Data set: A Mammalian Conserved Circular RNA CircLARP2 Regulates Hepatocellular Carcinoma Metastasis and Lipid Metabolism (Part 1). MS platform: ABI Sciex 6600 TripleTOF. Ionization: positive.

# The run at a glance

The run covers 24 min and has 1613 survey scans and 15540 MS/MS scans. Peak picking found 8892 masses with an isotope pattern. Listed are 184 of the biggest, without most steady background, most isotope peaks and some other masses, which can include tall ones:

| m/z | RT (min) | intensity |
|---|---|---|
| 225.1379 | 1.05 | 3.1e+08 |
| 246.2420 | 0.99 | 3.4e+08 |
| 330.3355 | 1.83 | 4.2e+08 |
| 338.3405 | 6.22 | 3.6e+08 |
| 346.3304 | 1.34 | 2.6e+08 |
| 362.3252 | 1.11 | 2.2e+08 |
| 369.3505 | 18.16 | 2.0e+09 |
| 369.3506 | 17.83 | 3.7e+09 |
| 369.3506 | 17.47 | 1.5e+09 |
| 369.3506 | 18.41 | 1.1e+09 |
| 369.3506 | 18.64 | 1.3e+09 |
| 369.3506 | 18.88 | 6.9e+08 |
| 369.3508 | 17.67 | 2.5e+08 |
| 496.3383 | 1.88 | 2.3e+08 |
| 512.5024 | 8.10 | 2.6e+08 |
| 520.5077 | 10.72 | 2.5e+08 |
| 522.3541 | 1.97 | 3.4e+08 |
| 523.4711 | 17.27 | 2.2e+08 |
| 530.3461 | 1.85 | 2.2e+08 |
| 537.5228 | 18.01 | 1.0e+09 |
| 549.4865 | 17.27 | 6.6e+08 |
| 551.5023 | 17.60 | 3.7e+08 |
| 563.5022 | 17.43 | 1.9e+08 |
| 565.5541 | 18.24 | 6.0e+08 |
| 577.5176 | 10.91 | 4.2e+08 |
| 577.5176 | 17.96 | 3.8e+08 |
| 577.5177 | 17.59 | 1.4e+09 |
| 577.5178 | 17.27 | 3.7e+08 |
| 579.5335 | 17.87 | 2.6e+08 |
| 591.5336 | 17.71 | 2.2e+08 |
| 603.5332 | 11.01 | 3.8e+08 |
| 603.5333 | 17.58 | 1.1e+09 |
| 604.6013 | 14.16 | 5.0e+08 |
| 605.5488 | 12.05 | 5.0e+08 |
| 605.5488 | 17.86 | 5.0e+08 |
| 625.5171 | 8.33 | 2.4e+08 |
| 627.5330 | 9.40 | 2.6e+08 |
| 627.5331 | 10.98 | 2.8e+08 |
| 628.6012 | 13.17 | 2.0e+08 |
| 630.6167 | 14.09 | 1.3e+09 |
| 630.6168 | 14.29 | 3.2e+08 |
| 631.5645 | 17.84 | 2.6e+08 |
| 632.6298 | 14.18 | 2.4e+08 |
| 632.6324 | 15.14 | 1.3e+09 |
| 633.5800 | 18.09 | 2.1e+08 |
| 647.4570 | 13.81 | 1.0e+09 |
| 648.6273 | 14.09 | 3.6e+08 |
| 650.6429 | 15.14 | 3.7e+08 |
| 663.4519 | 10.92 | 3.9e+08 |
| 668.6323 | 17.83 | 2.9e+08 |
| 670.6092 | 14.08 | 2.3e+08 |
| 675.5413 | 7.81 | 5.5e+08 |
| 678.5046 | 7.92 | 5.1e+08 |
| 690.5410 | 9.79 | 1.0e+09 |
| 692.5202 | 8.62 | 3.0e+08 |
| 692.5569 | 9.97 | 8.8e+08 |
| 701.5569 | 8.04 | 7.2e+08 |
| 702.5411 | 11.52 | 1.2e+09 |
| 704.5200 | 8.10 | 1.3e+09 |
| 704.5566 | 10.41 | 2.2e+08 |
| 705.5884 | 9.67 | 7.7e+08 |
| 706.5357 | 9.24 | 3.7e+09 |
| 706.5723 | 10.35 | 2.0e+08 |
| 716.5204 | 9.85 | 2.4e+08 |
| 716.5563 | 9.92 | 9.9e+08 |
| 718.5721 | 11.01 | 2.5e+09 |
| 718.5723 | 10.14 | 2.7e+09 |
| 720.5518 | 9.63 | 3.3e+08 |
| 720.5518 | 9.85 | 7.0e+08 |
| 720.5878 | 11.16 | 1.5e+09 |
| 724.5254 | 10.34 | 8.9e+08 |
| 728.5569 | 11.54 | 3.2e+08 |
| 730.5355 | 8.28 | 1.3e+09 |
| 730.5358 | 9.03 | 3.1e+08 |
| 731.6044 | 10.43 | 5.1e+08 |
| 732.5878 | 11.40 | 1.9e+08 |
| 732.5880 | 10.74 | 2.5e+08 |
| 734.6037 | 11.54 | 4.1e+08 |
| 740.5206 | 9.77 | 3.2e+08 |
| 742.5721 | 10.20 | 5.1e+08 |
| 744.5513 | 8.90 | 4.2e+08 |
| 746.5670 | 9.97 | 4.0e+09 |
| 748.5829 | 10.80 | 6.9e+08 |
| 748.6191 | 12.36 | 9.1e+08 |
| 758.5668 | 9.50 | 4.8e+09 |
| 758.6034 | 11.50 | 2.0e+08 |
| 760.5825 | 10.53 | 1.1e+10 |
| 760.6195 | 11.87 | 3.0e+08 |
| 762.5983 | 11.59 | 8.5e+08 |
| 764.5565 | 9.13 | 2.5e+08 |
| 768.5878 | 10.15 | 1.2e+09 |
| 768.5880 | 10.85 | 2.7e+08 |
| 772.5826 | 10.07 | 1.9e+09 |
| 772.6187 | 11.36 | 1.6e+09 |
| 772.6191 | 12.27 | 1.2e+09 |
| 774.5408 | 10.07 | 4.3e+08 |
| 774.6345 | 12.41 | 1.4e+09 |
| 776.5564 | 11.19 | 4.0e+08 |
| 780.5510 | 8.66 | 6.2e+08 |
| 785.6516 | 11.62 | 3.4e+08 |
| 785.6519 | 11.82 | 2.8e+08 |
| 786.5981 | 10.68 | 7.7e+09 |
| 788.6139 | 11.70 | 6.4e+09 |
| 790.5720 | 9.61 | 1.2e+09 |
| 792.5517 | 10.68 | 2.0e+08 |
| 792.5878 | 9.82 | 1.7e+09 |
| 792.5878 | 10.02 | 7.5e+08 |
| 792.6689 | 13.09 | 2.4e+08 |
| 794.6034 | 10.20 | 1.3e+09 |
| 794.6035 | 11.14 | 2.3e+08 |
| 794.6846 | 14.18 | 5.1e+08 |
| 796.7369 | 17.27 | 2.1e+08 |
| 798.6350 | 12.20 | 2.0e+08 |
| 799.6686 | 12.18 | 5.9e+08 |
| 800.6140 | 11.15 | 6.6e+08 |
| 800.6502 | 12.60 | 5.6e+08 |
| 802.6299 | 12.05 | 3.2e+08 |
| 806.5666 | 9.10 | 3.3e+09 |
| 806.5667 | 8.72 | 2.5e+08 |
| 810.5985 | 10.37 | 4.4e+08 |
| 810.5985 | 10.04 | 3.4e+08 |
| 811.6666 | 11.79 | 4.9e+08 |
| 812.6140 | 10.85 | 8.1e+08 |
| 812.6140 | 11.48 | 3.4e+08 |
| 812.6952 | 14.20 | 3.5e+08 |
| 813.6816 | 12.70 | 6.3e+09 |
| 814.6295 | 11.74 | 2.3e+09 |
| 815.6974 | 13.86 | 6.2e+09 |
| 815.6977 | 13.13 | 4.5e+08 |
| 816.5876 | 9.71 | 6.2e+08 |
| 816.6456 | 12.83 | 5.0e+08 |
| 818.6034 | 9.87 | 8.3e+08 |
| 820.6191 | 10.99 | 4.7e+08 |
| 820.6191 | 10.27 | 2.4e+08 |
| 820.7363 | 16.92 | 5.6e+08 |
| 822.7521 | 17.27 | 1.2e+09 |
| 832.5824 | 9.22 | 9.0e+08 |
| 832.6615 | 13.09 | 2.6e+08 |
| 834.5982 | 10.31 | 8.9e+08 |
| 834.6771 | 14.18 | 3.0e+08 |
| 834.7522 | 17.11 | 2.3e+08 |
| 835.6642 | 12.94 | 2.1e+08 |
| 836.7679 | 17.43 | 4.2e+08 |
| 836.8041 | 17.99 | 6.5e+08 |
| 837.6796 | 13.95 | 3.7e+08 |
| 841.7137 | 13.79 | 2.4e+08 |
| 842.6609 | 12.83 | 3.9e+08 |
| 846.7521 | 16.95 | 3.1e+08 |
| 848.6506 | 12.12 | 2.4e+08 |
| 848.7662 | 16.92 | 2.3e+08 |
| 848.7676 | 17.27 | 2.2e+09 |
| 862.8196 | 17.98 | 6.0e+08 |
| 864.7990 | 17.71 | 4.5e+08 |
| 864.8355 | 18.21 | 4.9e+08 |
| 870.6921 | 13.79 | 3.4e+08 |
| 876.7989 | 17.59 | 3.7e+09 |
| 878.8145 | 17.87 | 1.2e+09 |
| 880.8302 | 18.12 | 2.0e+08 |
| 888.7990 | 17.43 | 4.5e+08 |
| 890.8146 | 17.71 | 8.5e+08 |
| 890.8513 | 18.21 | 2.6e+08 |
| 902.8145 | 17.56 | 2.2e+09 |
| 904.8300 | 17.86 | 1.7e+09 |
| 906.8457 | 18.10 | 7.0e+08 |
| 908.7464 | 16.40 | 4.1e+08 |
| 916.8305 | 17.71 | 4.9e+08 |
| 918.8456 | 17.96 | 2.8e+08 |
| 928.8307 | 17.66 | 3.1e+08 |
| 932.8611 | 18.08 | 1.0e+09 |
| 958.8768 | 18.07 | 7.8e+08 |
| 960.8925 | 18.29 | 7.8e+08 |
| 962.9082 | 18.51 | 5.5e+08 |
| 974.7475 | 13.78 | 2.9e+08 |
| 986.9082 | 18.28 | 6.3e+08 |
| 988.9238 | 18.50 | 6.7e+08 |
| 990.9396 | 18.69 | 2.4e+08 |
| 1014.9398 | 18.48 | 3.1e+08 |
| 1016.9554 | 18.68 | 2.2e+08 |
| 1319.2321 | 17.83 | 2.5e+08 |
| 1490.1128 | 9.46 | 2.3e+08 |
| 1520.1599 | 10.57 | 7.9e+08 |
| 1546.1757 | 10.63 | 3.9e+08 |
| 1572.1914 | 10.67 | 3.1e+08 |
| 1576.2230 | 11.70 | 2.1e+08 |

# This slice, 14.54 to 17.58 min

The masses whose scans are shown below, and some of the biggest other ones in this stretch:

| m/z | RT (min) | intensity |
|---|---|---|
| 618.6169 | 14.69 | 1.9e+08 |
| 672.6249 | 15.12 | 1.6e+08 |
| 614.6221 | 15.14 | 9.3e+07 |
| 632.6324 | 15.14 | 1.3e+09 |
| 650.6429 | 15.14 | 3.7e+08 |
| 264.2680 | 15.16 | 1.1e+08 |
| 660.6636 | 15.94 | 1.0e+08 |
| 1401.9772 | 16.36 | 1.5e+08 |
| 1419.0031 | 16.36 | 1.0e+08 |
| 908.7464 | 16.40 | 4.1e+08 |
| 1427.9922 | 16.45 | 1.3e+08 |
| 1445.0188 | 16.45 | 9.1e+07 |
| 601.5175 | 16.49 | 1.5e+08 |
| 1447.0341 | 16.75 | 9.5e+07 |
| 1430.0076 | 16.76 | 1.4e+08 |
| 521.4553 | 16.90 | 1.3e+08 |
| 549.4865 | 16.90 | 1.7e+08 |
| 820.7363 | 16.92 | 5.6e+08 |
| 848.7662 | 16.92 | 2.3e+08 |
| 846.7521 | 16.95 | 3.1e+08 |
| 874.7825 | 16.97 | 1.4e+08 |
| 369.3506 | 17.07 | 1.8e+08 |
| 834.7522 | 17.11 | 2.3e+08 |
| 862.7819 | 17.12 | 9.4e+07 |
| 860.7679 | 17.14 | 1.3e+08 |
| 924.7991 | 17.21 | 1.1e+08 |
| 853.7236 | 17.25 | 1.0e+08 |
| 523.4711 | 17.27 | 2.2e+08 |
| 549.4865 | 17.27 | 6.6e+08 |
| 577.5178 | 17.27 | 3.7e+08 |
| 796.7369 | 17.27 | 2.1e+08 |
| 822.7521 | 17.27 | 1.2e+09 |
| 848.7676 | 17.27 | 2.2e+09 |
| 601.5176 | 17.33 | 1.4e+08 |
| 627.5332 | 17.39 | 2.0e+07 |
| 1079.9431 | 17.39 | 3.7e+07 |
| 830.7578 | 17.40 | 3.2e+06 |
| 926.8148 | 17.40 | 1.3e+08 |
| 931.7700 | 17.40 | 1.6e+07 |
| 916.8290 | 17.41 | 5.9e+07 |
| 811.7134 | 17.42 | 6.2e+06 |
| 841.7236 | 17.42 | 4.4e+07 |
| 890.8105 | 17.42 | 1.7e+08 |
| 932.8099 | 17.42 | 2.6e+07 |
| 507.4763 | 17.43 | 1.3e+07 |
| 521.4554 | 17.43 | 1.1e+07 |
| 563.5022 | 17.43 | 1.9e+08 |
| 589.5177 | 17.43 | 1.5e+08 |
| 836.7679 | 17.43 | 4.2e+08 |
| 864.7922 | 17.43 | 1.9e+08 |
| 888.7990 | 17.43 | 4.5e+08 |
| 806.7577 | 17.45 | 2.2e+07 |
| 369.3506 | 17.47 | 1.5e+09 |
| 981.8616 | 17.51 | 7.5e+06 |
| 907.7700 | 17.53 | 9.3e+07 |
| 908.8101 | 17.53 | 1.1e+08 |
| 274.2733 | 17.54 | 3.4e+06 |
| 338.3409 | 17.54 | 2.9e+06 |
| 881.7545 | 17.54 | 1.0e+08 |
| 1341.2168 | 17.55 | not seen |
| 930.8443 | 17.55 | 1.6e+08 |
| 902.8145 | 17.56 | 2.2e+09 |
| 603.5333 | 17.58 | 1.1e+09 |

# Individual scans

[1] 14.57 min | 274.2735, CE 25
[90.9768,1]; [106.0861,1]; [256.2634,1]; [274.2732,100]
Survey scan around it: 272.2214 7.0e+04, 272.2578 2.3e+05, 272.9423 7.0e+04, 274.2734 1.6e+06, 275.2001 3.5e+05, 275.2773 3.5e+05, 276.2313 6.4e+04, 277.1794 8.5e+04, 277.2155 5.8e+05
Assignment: Ion formula C16H36NO2+; adduct and structure open.
Assigned peaks: m/z 106.0861 C4H12NO2+; m/z 256.2634 C16H34NO+; m/z 274.2732 C16H36NO2+ precursor

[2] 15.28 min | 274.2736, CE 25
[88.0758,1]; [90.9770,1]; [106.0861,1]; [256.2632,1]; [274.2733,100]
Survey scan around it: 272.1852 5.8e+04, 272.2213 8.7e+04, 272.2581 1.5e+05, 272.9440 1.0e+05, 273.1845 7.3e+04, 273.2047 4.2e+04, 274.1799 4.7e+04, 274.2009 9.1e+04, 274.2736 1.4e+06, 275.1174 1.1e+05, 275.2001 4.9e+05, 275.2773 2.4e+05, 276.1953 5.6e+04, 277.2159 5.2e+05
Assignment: Tentatively Lauryldiethanolamine, CCCCCCCCCCCCN(CCO)CCO or a related isomer (C16H35NO2, [M+H]+).
Assigned peaks: m/z 88.0758 C4H10NO+; m/z 106.0861 C4H12NO2+; m/z 256.2632 C16H34NO+; m/z 274.2733 C16H36NO2+ precursor

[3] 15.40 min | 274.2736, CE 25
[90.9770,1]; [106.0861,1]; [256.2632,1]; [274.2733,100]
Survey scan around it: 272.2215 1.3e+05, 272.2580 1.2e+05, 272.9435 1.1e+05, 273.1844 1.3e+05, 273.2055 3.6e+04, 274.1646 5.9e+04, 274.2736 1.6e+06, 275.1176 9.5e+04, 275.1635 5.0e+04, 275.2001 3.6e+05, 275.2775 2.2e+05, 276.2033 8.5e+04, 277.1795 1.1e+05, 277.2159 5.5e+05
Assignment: Ion formula C16H36NO2+; adduct and structure open.
Assigned peaks: m/z 106.0861 C4H12NO2+; m/z 256.2632 C16H34NO+; m/z 274.2733 C16H36NO2+ precursor

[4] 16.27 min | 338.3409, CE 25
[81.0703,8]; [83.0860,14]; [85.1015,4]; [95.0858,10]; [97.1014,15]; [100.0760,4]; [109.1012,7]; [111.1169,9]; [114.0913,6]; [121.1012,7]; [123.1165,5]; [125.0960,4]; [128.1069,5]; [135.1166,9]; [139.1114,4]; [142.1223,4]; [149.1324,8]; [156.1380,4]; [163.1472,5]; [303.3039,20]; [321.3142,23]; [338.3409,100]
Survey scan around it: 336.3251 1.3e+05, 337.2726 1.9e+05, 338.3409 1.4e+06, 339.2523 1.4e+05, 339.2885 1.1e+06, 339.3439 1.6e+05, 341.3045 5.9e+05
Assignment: Ion formula C22H44NO+; adduct and structure open. Class: Fatty Acyls.
Assigned peaks: m/z 81.0703 C6H9+; m/z 83.0860 C6H11+; m/z 85.1015 C6H13+; m/z 95.0858 C7H11+; m/z 97.1014 C7H13+; m/z 100.0760 C5H10NO+; m/z 109.1012 C8H13+; m/z 111.1169 C8H15+; m/z 114.0913 C6H12NO+; m/z 121.1012 C9H13+; m/z 123.1165 C9H15+; m/z 125.0960 C8H13O+; m/z 128.1069 C7H14NO+; m/z 135.1166 C10H15+; m/z 139.1114 C9H15O+; m/z 142.1223 C8H16NO+; m/z 149.1324 C11H17+; m/z 156.1380 C9H18NO+; m/z 163.1472 C12H19+; m/z 303.3039 C22H39+; m/z 338.3409 C22H44NO+ precursor

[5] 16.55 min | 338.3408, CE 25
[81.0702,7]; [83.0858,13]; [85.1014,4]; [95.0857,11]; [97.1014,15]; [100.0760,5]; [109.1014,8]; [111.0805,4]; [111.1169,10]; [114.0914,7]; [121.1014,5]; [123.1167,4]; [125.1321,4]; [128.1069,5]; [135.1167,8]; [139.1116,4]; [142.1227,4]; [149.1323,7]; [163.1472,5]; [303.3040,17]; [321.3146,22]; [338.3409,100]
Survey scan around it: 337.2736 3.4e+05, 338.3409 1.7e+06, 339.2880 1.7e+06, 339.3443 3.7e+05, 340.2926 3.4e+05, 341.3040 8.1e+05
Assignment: C22H44NO+; most likely C22H43NO as [M+H]+. No structure assigned. Class: Fatty Acyls.
Assigned peaks: m/z 81.0702 C6H9+; m/z 83.0858 C6H11+; m/z 85.1014 C6H13+; m/z 95.0857 C7H11+; m/z 97.1014 C7H13+; m/z 100.0760 C5H10NO+; m/z 109.1014 C8H13+; m/z 111.0805 C7H11O+; m/z 111.1169 C8H15+; m/z 114.0914 C6H12NO+; m/z 121.1014 C9H13+; m/z 123.1167 C9H15+; m/z 125.1321 C9H17+; m/z 128.1069 C7H14NO+; m/z 135.1167 C10H15+; m/z 139.1116 C9H15O+; m/z 142.1227 C8H16NO+; m/z 149.1323 C11H17+; m/z 163.1472 C12H19+; m/z 303.3040 C22H39+; m/z 321.3146 C22H41O+; m/z 338.3409 C22H44NO+ precursor

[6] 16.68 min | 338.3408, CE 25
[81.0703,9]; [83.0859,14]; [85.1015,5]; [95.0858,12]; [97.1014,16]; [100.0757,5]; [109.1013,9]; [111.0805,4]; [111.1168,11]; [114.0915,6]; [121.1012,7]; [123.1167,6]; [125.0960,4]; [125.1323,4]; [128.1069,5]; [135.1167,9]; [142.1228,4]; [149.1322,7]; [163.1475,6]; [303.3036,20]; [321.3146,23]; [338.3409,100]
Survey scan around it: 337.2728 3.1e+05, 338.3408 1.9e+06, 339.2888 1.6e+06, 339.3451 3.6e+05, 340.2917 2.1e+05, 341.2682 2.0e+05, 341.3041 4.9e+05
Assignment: C22H44NO+; most likely C22H43NO as [M+H]+. No structure assigned. Class: Fatty Acyls.
Assigned peaks: m/z 81.0703 C6H9+; m/z 83.0859 C6H11+; m/z 85.1015 C6H13+; m/z 95.0858 C7H11+; m/z 97.1014 C7H13+; m/z 100.0757 C5H10NO+; m/z 109.1013 C8H13+; m/z 111.0805 C7H11O+; m/z 111.1168 C8H15+; m/z 114.0915 C6H12NO+; m/z 121.1012 C9H13+; m/z 123.1167 C9H15+; m/z 125.0960 C8H13O+; m/z 125.1323 C9H17+; m/z 128.1069 C7H14NO+; m/z 135.1167 C10H15+; m/z 142.1228 C8H16NO+; m/z 149.1322 C11H17+; m/z 163.1475 C12H19+; m/z 321.3146 C22H41O+; m/z 338.3409 C22H44NO+ precursor

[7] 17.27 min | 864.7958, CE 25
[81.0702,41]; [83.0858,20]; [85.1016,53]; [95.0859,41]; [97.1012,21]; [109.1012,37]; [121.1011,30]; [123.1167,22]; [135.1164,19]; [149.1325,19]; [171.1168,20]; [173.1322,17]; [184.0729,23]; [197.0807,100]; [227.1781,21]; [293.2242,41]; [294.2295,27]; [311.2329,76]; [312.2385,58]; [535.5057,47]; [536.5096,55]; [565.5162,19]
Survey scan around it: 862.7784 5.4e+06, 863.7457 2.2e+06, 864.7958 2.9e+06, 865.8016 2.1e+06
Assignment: Ion formula probably C54H106NO6+.
Assigned peaks: m/z 81.0702 C6H9+; m/z 83.0858 C6H11+; m/z 85.1016 C6H13+; m/z 95.0859 C7H11+; m/z 97.1012 C7H13+; m/z 109.1012 C8H13+; m/z 121.1011 C9H13+; m/z 123.1167 C9H15+; m/z 135.1164 C10H15+; m/z 149.1325 C11H17+; m/z 171.1168 C13H15+; m/z 173.1322 C13H17+; m/z 197.0807 C10H13O4+

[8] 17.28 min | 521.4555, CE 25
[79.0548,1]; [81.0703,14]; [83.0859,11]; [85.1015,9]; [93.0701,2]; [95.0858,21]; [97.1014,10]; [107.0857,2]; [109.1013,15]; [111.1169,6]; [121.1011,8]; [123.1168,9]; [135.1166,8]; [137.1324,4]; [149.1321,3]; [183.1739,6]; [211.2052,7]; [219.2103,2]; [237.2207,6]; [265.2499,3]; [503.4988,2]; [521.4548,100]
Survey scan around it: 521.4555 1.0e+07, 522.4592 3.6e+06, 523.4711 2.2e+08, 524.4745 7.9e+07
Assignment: Ion formula C33H61O4+; adduct and structure open. Class: Glycerolipids.
Assigned peaks: m/z 79.0548 C6H7+; m/z 81.0703 C6H9+; m/z 83.0859 C6H11+; m/z 85.1015 C6H13+; m/z 93.0701 C7H9+; m/z 95.0858 C7H11+; m/z 97.1014 C7H13+; m/z 107.0857 C8H11+; m/z 109.1013 C8H13+; m/z 111.1169 C8H15+; m/z 121.1011 C9H13+; m/z 123.1168 C9H15+; m/z 135.1166 C10H15+; m/z 137.1324 C10H17+; m/z 149.1321 C11H17+; m/z 183.1739 C12H23O+; m/z 211.2052 C14H27O+; m/z 219.2103 C16H27+; m/z 237.2207 C16H29O+; m/z 521.4548 C33H61O4+ precursor

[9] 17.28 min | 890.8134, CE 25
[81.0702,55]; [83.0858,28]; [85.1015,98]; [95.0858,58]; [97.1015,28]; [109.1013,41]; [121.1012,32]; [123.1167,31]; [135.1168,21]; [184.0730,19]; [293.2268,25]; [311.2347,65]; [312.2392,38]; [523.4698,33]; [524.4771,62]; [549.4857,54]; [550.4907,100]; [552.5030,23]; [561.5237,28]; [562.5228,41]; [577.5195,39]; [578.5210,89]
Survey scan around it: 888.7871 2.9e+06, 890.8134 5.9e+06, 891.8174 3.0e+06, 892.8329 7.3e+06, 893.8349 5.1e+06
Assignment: Ion formula probably C56H108NO6+. A better scan would help confirm this.
Assigned peaks: m/z 81.0702 C6H9+; m/z 83.0858 C6H11+; m/z 85.1015 C6H13+; m/z 95.0858 C7H11+; m/z 97.1015 C7H13+; m/z 109.1013 C8H13+; m/z 121.1012 C9H13+; m/z 123.1167 C9H15+; m/z 135.1168 C10H15+; m/z 293.2268 C22H29+; m/z 561.5237 C37H69O3+; m/z 577.5195 C37H69O4+

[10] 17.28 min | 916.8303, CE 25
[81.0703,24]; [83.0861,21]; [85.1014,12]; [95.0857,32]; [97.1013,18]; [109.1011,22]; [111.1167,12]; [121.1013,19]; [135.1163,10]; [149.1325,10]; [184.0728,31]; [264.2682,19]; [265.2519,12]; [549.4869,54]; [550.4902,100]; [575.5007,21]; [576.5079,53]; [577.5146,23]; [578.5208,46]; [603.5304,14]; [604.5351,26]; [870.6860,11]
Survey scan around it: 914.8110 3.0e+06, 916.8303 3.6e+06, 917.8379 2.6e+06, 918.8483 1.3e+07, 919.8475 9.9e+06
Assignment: Low-mass fragments fit 149.1325 C11H17+, 121.1013 C9H13+, 111.1167 C8H15+, 109.1011 C8H13+, 97.1013 C7H13+, 95.0857 C7H11+, 85.1014 C6H13+, 83.0861 C6H11+, 81.0703 C6H9+.

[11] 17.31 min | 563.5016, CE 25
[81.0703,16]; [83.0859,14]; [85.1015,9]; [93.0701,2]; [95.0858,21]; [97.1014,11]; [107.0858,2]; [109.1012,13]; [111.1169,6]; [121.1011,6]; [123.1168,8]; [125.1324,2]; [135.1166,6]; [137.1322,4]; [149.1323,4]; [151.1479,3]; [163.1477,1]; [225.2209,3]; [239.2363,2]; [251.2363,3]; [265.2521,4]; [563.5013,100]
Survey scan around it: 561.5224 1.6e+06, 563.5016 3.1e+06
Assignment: Ion formula C36H67O4+; adduct and structure open. Class: Glycerolipids.
Assigned peaks: m/z 81.0703 C6H9+; m/z 83.0859 C6H11+; m/z 85.1015 C6H13+; m/z 93.0701 C7H9+; m/z 95.0858 C7H11+; m/z 97.1014 C7H13+; m/z 107.0858 C8H11+; m/z 109.1012 C8H13+; m/z 111.1169 C8H15+; m/z 121.1011 C9H13+; m/z 123.1168 C9H15+; m/z 125.1324 C9H17+; m/z 135.1166 C10H15+; m/z 137.1322 C10H17+; m/z 149.1323 C11H17+; m/z 151.1479 C11H19+; m/z 163.1477 C12H19+; m/z 225.2209 C15H29O+; m/z 239.2363 C16H31O+; m/z 251.2363 C17H31O+; m/z 265.2521 C18H33O+; m/z 563.5013 C36H67O4+ precursor

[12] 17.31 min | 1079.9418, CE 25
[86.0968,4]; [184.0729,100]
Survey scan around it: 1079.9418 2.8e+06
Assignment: Ion formula probably C65H128N2O7P+.
Assigned peaks: m/z 184.0729 C5H15NO4P+

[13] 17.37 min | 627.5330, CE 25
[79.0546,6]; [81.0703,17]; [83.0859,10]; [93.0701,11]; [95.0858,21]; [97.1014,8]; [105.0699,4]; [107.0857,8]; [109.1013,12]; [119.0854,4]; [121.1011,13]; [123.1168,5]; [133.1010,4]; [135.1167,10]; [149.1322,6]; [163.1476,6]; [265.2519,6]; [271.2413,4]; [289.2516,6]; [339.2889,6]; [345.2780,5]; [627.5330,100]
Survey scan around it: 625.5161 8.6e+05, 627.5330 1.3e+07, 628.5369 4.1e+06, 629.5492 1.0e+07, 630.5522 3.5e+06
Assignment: Ion formula probably C41H71O4+. Class: Glycerolipids.
Assigned peaks: m/z 79.0546 C6H7+; m/z 81.0703 C6H9+; m/z 83.0859 C6H11+; m/z 93.0701 C7H9+; m/z 95.0858 C7H11+; m/z 97.1014 C7H13+; m/z 105.0699 C8H9+; m/z 107.0857 C8H11+; m/z 109.1013 C8H13+; m/z 119.0854 C9H11+; m/z 121.1011 C9H13+; m/z 123.1168 C9H15+; m/z 133.1010 C10H13+; m/z 135.1167 C10H15+; m/z 149.1322 C11H17+; m/z 163.1476 C12H19+; m/z 265.2519 C18H33O+; m/z 271.2413 C20H31+; m/z 339.2889 C21H39O3+; m/z 345.2780 C23H37O2+; m/z 627.5330 C41H71O4+ precursor

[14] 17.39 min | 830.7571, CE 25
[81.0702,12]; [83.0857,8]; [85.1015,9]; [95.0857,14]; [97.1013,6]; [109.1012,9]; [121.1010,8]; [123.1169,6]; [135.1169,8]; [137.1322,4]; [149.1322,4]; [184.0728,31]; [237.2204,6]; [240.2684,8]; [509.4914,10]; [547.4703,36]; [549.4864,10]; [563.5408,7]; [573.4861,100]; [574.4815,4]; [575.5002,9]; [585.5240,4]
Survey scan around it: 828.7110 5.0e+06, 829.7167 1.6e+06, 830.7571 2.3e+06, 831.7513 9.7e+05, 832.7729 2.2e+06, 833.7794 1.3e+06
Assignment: Low-mass fragments fit 135.1169 C10H15+, 123.1169 C9H15+, 121.1010 C9H13+, 109.1012 C8H13+, 97.1013 C7H13+, 95.0857 C7H11+, 85.1015 C6H13+, 83.0857 C6H11+, 81.0702 C6H9+.

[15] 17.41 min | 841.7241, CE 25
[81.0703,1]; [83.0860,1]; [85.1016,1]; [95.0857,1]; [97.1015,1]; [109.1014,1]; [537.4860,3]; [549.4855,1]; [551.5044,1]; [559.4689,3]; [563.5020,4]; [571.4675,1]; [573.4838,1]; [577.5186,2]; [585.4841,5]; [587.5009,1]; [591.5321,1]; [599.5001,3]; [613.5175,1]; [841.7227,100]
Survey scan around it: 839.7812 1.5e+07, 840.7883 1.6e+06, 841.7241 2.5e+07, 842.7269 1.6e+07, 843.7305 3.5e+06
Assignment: C52H98NaO6+; most likely C52H98O6 as [M+Na]+. No structure assigned. Class: Glycerolipids.
Assigned peaks: m/z 81.0703 C6H9+; m/z 83.0860 C6H11+; m/z 85.1016 C6H13+; m/z 95.0857 C7H11+; m/z 97.1015 C7H13+; m/z 109.1014 C8H13+; m/z 537.4860 C32H66NaO4+; m/z 549.4855 C33H66NaO4+; m/z 551.5044 C35H67O4+; m/z 559.4689 C34H64NaO4+; m/z 573.4838 C35H66NaO4+; m/z 585.4841 C36H66NaO4+; m/z 587.5009 C36H68NaO4+; m/z 591.5321 C36H72NaO4+; m/z 599.5001 C37H68NaO4+; m/z 613.5175 C38H70NaO4+; m/z 841.7227 C52H98NaO6+ precursor

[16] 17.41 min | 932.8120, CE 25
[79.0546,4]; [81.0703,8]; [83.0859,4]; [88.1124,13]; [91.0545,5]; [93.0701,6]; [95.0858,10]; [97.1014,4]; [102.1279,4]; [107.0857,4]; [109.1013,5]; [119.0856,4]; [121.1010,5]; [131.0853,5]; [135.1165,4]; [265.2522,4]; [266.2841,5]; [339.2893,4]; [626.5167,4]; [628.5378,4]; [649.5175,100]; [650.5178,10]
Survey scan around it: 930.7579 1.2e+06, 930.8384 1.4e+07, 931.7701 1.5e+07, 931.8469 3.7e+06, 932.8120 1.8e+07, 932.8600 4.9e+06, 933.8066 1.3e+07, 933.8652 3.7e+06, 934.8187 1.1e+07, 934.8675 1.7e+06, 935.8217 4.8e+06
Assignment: Low-mass fragments fit 131.0853 C10H11+, 121.1010 C9H13+, 109.1013 C8H13+, 95.0858 C7H11+, 93.0701 C7H9+, 88.1124 C5H14N+, 81.0703 C6H9+.

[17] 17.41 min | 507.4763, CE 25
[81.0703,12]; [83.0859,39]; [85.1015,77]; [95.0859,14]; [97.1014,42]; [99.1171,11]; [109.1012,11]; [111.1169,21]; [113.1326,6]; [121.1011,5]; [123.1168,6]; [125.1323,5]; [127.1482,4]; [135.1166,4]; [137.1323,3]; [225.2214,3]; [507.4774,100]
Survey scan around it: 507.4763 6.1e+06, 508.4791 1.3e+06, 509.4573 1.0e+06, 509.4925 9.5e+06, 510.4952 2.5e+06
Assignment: Ion formula probably C33H63O3+.
Assigned peaks: m/z 81.0703 C6H9+; m/z 83.0859 C6H11+; m/z 85.1015 C6H13+; m/z 95.0859 C7H11+; m/z 97.1014 C7H13+; m/z 99.1171 C7H15+; m/z 109.1012 C8H13+; m/z 111.1169 C8H15+; m/z 113.1326 C8H17+; m/z 121.1011 C9H13+; m/z 123.1168 C9H15+; m/z 125.1323 C9H17+; m/z 127.1482 C9H19+; m/z 135.1166 C10H15+; m/z 507.4774 C33H63O3+ precursor

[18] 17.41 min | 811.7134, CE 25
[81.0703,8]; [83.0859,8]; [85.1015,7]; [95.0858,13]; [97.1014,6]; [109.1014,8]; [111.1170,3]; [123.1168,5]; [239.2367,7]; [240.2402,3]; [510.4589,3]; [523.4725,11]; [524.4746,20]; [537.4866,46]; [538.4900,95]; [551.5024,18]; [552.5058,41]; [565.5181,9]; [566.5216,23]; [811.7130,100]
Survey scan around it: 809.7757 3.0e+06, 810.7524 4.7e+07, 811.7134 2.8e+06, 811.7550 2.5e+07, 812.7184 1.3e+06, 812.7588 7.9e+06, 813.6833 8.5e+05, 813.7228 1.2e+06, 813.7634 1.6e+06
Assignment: Ion formula C51H96NaO5+; adduct and structure open. Another ion of the same compound would help confirm this. The spectrum may be mixed.

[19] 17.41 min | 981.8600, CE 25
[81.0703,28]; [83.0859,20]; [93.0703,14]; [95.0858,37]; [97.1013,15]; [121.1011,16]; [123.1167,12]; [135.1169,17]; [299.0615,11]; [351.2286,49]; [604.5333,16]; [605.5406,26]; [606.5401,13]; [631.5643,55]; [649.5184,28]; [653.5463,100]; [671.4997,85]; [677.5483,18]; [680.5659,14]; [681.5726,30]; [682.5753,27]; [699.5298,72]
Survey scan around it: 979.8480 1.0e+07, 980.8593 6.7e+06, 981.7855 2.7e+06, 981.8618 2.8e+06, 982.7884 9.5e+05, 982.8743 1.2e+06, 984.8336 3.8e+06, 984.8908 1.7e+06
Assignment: Ion formula probably C62H113N2O6+. Another ion of the same compound would help confirm this.
Assigned peaks: m/z 81.0703 C6H9+; m/z 83.0859 C6H11+; m/z 93.0703 C7H9+; m/z 95.0858 C7H11+; m/z 97.1013 C7H13+; m/z 121.1011 C9H13+; m/z 123.1167 C9H15+; m/z 135.1169 C10H15+; m/z 351.2286 C19H31N2O4+; m/z 604.5333 C41H68N2O+•; m/z 605.5406 C41H69N2O+; m/z 653.5463 C38H73N2O6+; m/z 671.4997 C40H67N2O6+; m/z 677.5483 C40H73N2O6+; m/z 682.5753 C44H76NO4+; m/z 699.5298 C42H71N2O6+

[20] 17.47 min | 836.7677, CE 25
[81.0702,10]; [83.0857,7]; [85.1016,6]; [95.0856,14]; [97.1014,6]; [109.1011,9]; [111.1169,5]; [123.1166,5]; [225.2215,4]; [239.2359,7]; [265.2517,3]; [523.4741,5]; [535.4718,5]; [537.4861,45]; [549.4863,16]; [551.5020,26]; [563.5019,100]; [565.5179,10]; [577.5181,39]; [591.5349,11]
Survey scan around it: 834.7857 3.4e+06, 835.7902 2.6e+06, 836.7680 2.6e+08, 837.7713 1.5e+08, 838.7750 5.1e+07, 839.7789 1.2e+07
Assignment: Appears at about the same time as scan 15, and together they fit one molecule, C52H98O6, as [M+Na]+ there and [M+NH4]+ here. triacylglycerol; TG 49:1; C52H98O6; [M+NH4]+.
Assigned peaks: m/z 81.0702 C6H9+; m/z 83.0857 C6H11+; m/z 85.1016 C6H13+; m/z 95.0856 C7H11+; m/z 97.1014 C7H13+; m/z 109.1011 C8H13+; m/z 111.1169 C8H15+; m/z 123.1166 C9H15+; m/z 225.2215 C15H29O+; m/z 523.4741 C33H63O4+; m/z 535.4718 C34H63O4+; m/z 549.4863 C35H65O4+; m/z 551.5020 C35H67O4+; m/z 563.5019 C36H67O4+; m/z 565.5179 C36H69O4+; m/z 577.5181 C37H69O4+; m/z 591.5349 C38H71O4+

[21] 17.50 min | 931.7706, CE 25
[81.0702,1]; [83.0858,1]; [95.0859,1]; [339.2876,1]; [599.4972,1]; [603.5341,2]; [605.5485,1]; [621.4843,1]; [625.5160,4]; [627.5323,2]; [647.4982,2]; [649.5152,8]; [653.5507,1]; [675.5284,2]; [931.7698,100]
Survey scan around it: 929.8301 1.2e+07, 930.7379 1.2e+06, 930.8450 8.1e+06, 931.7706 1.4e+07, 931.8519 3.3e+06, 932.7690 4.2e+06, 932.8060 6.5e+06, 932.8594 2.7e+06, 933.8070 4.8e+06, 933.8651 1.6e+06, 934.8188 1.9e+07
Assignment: Ion formula probably C59H104NaO6+.
Assigned peaks: m/z 81.0702 C6H9+; m/z 83.0858 C6H11+; m/z 95.0859 C7H11+; m/z 339.2876 C19H40NaO3+; m/z 605.5485 C37H74NaO4+; m/z 621.4843 C39H66NaO4+; m/z 625.5160 C39H70NaO4+; m/z 627.5323 C39H72NaO4+; m/z 649.5152 C41H70NaO4+; m/z 653.5507 C43H73O4+; m/z 931.7698 C59H104NaO6+ precursor

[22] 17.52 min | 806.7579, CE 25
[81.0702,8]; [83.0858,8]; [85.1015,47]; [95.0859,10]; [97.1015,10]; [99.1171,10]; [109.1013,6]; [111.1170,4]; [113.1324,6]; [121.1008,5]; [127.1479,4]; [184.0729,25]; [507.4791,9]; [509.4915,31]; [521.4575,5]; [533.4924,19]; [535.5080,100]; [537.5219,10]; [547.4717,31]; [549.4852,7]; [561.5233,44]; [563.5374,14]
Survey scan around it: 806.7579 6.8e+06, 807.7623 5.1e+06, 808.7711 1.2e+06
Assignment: Tentative: TG O-48:2 (C51H96O5, [M+NH4]+). Class: ether triacylglycerol.
Assigned peaks: m/z 81.0702 C6H9+; m/z 83.0858 C6H11+; m/z 85.1015 C6H13+; m/z 95.0859 C7H11+; m/z 97.1015 C7H13+; m/z 99.1171 C7H15+; m/z 109.1013 C8H13+; m/z 111.1170 C8H15+; m/z 113.1324 C8H17+; m/z 121.1008 C9H13+; m/z 509.4915 C33H65O3+; m/z 533.4924 C35H65O3+; m/z 535.5080 C35H67O3+; m/z 561.5233 C37H69O3+

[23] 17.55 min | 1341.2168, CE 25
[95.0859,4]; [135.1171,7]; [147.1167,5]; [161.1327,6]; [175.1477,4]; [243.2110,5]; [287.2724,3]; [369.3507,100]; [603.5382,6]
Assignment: Low-mass fragments fit 161.1327 C12H17+, 135.1171 C10H15+.

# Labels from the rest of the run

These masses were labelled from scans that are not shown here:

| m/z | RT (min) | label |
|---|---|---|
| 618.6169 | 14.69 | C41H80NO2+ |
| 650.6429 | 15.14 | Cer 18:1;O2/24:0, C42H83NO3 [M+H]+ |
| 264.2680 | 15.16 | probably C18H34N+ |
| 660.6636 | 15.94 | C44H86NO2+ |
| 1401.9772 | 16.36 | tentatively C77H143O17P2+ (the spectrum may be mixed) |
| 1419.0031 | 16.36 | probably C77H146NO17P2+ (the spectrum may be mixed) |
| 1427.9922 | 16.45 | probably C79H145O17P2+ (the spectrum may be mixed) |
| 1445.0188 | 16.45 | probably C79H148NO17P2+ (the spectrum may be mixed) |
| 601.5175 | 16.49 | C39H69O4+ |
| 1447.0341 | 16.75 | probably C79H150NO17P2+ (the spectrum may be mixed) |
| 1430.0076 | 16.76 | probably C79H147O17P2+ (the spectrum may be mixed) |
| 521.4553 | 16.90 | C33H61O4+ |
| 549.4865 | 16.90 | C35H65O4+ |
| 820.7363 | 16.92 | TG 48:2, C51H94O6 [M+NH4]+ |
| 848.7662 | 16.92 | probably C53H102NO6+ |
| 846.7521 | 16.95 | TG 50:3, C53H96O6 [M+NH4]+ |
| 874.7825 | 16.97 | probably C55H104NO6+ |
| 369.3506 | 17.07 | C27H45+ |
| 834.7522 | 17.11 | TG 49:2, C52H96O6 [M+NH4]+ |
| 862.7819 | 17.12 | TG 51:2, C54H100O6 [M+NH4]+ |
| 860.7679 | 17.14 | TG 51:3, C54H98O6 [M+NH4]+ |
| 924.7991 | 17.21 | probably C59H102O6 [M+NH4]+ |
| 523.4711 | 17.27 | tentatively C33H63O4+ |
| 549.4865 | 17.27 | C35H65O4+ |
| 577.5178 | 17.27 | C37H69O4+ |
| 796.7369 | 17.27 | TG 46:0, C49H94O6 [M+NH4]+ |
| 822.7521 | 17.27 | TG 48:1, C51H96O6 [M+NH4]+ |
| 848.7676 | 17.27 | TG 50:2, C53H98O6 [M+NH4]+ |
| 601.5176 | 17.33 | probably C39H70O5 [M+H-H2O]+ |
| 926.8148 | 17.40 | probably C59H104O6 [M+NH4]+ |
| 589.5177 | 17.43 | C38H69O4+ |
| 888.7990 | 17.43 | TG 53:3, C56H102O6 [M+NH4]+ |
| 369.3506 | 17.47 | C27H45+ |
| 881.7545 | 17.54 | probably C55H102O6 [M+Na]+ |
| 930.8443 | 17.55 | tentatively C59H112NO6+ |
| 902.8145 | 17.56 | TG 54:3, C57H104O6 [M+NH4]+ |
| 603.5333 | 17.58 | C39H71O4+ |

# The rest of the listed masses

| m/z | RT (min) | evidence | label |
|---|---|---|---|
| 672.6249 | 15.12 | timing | probably [M+Na]+ of the molecule that gives 650.6429 (Cer 18:1;O2/24:0) |
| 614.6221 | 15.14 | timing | probably [M+H-2H2O]+ of the molecule that gives 650.6429 (Cer 18:1;O2/24:0) |
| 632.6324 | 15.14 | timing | probably [M+H-H2O]+ of the molecule that gives 650.6429 (Cer 18:1;O2/24:0) |
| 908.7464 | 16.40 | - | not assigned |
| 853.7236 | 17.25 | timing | probably [M+Na]+ of the molecule that gives 848.7676 (TG 50:2) |
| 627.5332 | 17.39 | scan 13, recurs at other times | tentatively C41H71O4+ (perhaps background, or a peak's tail) |
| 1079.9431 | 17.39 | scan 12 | tentatively C65H128N2O7P+ |
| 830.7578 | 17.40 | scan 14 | not assigned |
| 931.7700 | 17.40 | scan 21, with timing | probably [M+Na]+ of the molecule that gives 926.8148 (C59H104O6) |
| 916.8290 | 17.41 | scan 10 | not assigned |
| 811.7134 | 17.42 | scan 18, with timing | probably [M+Na]+ of the molecule that gives 806.7577 (tentatively TG O-48:2 or an isomer) |
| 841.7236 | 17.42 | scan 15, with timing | probably [M+Na]+ of the molecule that gives 836.7679 (TG 49:1) |
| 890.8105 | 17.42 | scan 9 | tentatively C56H108NO6+ |
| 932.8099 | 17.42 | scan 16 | not assigned |
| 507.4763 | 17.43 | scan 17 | tentatively C33H63O3+ |
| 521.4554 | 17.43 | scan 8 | C33H61O4+ |
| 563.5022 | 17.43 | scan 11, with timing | C36H67O4+, probably an in-source fragment of the molecule that gives 836.7679 (TG 49:1) |
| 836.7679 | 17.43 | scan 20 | TG 49:1, C52H98O6 [M+NH4]+ |
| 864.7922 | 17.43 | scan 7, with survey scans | probably an isotope peak of 862.7834, and not the ion that its scan alone suggests |
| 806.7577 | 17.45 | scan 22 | tentatively TG O-48:2 or an isomer, C51H96O5 [M+NH4]+ |
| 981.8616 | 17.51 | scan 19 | tentatively C62H113N2O6+ |
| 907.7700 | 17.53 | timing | probably [M+Na]+ of the molecule that gives 902.8145 (TG 54:3) |
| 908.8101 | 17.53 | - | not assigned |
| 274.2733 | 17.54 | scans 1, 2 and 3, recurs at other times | tentatively Lauryldiethanolamine or an isomer, C16H35NO2 [M+H]+, usually a lab contaminant (perhaps background, or a peak's tail) |
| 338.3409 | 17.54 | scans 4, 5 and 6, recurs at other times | probably C22H43NO [M+H]+ (perhaps background, or a peak's tail) |
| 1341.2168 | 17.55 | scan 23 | not assigned |

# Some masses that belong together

- At 15.14 min, 4 masses probably come from one molecule, Cer 18:1;O2/24:0 (C42H83NO3): 650.6429 [M+H]+, 672.6249 [M+Na]+, 632.6324 [M+H-H2O]+ and 614.6221 [M+H-2H2O]+.
- At 17.27 min, 2 masses probably come from one molecule, TG 50:2 (C53H98O6): 848.7676 [M+NH4]+ and 853.7236 [M+Na]+.
- At 17.40 min, 2 masses probably come from one molecule, C59H104O6: 926.8148 [M+NH4]+ and 931.7700 [M+Na]+.
- At 17.43 min, 3 masses probably come from one molecule, TG 49:1 (C52H98O6): 836.7679 [M+NH4]+, 841.7236 [M+Na]+ and 563.5022 fragment.
- At 17.45 min, 2 masses probably come from one molecule, tentatively TG O-48:2 or an isomer (C51H96O5): 806.7577 [M+NH4]+ and 811.7134 [M+Na]+.
- At 17.56 min, 2 masses probably come from one molecule, TG 54:3 (C57H104O6): 902.8145 [M+NH4]+ and 907.7700 [M+Na]+.